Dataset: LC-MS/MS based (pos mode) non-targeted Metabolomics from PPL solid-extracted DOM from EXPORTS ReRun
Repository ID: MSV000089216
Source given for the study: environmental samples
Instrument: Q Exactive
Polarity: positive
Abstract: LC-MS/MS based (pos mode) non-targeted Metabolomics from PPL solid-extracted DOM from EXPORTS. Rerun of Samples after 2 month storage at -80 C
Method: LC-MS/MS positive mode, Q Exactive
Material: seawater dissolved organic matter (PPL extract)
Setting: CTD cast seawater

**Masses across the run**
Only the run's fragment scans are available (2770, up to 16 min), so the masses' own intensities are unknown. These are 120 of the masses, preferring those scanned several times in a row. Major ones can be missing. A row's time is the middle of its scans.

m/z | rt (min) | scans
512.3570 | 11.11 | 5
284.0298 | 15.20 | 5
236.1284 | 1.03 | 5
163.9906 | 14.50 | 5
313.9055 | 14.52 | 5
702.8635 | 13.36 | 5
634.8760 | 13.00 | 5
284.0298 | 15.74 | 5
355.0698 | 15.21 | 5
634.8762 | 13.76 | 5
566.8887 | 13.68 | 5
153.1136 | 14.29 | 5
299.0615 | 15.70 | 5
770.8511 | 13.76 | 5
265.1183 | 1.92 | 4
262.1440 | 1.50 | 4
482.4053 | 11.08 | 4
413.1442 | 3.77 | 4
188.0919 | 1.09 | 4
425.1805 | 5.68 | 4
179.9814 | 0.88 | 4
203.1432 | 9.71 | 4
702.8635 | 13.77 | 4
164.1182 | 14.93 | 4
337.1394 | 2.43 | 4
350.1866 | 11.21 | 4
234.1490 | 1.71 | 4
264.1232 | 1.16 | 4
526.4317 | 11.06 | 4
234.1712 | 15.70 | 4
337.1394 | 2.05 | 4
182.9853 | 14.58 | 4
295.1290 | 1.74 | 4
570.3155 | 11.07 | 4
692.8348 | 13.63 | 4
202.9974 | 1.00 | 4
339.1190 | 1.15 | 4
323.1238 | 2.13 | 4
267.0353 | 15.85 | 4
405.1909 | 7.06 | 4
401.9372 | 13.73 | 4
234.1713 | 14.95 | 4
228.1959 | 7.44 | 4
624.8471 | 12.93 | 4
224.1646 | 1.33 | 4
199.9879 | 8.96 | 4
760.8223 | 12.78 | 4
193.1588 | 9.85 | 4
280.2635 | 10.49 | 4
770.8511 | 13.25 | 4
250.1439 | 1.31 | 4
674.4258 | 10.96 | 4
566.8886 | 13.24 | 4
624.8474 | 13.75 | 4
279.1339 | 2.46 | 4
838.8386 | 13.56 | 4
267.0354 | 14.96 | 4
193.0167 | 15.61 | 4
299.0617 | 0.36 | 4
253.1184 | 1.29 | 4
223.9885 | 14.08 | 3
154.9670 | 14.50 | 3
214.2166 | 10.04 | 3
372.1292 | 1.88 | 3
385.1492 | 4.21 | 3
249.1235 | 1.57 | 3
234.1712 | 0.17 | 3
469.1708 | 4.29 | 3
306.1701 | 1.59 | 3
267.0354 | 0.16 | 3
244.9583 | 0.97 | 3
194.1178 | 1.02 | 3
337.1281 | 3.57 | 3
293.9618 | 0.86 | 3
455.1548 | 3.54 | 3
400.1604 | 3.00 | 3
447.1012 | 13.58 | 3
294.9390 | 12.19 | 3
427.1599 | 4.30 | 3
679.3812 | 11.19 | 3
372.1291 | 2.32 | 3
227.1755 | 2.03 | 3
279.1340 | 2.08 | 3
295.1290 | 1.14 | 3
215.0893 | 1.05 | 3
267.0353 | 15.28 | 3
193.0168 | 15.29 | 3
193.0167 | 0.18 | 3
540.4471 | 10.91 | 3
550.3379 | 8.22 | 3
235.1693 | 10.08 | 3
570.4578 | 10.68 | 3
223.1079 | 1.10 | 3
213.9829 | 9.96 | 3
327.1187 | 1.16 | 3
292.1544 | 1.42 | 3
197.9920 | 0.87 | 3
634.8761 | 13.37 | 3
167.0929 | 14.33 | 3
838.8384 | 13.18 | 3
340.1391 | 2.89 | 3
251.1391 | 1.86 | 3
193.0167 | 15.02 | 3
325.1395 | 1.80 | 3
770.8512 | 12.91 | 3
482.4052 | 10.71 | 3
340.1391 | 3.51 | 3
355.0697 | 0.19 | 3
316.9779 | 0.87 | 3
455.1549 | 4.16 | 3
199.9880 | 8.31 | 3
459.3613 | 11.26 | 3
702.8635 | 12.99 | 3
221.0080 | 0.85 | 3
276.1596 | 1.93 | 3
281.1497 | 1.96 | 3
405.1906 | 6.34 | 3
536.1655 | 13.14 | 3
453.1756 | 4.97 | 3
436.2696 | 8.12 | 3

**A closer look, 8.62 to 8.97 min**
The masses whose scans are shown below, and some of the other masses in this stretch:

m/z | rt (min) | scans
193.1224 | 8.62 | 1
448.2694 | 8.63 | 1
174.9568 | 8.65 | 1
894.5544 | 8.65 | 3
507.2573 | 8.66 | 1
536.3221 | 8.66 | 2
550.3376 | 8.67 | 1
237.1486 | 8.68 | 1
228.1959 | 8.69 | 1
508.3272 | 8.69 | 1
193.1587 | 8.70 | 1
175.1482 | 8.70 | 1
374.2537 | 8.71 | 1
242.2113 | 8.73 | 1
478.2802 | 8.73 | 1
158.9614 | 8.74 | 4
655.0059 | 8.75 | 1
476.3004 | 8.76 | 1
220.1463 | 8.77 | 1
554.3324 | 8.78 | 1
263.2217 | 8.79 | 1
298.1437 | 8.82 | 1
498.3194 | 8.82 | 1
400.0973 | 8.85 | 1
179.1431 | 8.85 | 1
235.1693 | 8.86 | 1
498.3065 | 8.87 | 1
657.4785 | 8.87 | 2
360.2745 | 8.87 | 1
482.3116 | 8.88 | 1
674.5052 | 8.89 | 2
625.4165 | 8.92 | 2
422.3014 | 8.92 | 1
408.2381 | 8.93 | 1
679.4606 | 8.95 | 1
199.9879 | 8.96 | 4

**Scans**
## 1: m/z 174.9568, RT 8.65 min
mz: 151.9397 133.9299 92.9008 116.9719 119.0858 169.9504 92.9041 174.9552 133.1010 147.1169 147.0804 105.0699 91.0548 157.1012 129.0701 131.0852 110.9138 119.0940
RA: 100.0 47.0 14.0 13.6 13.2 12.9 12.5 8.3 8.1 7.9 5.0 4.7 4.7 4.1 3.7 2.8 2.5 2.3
Reads as inorganic or metal-containing ion.

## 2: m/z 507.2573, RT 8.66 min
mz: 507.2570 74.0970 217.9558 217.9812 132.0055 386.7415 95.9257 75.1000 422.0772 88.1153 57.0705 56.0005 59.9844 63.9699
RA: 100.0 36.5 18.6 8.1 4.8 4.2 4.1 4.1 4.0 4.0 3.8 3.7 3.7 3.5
Low-mass fragments fit 74.0970 C4H12N+, 57.0705 C4H9+. No confident formula. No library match.

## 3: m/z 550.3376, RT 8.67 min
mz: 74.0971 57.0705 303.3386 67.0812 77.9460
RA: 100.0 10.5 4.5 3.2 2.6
Low-mass fragments fit 74.0971 C4H12N+, 57.0705 C4H9+. Tentative formulas, best first: C30H48NO8+, score 0.61. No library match.

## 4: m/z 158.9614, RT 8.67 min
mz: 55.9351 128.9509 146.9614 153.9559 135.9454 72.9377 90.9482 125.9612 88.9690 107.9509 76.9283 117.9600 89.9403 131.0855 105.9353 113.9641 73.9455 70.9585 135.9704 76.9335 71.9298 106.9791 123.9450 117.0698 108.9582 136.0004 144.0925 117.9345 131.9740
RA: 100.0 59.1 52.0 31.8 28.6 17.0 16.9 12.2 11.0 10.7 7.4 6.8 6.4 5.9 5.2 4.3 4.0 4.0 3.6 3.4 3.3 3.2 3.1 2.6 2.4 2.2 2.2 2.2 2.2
Reads as salt cluster ion.

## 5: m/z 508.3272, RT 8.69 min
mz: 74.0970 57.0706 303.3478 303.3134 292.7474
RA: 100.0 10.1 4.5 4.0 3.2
Ion formula probably C28H46NO7+. This ion alone may not settle the call.

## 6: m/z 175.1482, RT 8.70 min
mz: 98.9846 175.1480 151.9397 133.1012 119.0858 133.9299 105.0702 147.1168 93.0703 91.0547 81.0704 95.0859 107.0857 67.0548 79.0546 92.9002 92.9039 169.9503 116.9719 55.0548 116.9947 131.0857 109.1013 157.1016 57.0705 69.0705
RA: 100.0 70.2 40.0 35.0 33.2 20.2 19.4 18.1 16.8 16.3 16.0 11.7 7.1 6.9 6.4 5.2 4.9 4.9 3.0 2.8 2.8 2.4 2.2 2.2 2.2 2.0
Precursor loses C2H4 to 147.1168, C3H6 to 133.1012, C4H8 to 119.0858. The ion is C13H19+. This scan alone may not settle the call.
Structure candidates for C13H20O [M+H-H2O]+, most likely first:
  0.09 Ionone, CC(=O)C=CC1C(C)=CCCC1(C)C
  0.06 2,4,7-Tridecatrienal, CCCCCC=CCC=CC=CC=O
  0.04 CCC=CC=CC=CC=CC(O)CC (in silico)
  0.03 6-prop-1-en-2-yl-2,3,4,4a,5,6,7,8-octahydronaphthalen-2-ol, C=C(C)C1CCC2=CC(O)CCC2C1
  0.03 C=CC=CCC(O)C=CC=CCCC (in silico)
  0.75 other

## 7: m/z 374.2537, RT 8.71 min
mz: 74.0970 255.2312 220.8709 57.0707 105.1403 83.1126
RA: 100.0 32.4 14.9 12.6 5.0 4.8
Ion formula probably C19H36NO6+. This scan alone may not settle the call.

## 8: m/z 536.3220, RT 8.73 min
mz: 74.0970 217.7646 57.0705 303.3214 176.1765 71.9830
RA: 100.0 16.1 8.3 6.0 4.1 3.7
Low-mass fragments fit 74.0970 C4H12N+, 57.0705 C4H9+. Tentative formulas, best first: C29H46NO8+, score 0.33. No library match.

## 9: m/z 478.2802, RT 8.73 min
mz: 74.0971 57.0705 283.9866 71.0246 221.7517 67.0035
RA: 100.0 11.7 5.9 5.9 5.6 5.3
Low-mass fragments fit 74.0971 C4H12N+, 71.0246 C2H3N2O+, 57.0705 C4H9+. No confident formula. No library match.

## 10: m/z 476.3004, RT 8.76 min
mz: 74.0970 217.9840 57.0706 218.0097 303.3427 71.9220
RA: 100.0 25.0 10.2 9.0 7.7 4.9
Ion formula probably C27H42NO6+. This scan alone may not settle the call.

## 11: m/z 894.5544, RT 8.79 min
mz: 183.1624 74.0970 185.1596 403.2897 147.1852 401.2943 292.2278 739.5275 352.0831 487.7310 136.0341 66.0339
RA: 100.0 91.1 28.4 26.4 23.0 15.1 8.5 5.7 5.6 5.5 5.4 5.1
Low-mass fragments fit 74.0970 C4H12N+, 66.0339 C4H4N+. No confident formula. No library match.

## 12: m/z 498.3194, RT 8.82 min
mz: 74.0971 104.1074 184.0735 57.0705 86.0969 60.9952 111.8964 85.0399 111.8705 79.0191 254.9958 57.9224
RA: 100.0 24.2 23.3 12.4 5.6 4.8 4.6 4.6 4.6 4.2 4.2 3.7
The ion is C23H49NO8P+. Likely class: Glycerophospholipids.

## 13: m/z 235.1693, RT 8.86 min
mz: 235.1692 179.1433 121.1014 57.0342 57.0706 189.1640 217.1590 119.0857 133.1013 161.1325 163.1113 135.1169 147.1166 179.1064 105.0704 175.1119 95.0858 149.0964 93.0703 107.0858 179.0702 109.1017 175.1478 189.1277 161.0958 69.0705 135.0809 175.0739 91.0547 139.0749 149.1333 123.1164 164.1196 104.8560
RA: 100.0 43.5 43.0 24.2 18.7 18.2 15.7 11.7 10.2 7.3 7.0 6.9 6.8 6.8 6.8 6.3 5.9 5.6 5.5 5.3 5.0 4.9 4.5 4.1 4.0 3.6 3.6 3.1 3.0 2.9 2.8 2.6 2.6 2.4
The ion is C15H23O2+.

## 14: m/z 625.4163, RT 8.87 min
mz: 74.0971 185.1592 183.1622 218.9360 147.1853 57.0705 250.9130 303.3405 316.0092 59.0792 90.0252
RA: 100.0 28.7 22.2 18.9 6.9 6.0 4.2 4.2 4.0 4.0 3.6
Low-mass fragments fit 74.0971 C4H12N+, 57.0705 C4H9+. No confident formula. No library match.

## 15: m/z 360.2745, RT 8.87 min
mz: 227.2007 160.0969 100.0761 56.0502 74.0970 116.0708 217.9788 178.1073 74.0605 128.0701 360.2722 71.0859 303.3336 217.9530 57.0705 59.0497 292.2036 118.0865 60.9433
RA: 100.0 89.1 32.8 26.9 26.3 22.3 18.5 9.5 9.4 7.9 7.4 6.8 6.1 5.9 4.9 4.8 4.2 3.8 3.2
C19H38NO5+; most likely C19H37NO5 as [M+H]+. No structure assigned.

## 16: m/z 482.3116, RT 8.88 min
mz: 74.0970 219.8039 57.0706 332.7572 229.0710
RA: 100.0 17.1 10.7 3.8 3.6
Ion formula probably C26H44NO7+. This ion alone may not settle the call.

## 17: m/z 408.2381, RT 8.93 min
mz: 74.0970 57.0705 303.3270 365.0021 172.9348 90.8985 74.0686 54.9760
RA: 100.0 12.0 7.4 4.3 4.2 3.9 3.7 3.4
Ion formula probably C22H34NO6+.

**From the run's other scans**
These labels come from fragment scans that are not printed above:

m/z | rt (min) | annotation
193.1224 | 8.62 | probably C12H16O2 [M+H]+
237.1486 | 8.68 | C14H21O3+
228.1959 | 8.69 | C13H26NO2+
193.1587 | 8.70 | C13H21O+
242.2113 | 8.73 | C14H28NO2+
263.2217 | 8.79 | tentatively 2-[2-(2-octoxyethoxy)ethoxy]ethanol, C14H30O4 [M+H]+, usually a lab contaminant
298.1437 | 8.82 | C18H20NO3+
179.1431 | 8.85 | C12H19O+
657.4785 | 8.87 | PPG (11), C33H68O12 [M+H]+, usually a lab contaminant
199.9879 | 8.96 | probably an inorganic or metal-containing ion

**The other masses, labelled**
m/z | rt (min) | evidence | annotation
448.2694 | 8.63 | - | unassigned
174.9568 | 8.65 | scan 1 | probably an inorganic or metal-containing ion
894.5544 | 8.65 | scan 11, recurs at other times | unassigned (perhaps background, or a peak's tail)
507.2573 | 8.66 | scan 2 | unassigned
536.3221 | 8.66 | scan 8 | unassigned
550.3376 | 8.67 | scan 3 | unassigned
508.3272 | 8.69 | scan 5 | tentatively C28H46NO7+
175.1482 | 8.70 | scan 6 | probably C13H19+
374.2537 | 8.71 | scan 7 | tentatively C19H36NO6+
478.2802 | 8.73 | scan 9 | unassigned
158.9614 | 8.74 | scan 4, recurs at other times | probably a salt cluster ion (perhaps background, or a peak's tail)
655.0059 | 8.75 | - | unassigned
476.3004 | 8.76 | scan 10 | tentatively C27H42NO6+
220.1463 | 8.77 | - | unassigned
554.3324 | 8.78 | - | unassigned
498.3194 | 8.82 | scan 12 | C23H49NO8P+
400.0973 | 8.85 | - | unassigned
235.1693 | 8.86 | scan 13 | C15H23O2+
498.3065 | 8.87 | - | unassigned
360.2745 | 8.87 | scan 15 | probably C19H37NO5 [M+H]+
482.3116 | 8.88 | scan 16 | tentatively C26H44NO7+
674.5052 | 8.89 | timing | probably [M+NH4]+ of the molecule that gives 657.4785 (PPG (11)), usually a lab contaminant
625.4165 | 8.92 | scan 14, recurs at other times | unassigned (perhaps background, or a peak's tail)
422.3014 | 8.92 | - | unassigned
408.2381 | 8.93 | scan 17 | tentatively C22H34NO6+
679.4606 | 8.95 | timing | probably [M+Na]+ of the molecule that gives 657.4785 (PPG (11)), usually a lab contaminant

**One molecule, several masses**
- At 8.87 min, 3 masses probably come from one molecule, PPG (11) (C33H68O12), usually a lab contaminant: 657.4785 [M+H]+, 679.4606 [M+Na]+ and 674.5052 [M+NH4]+.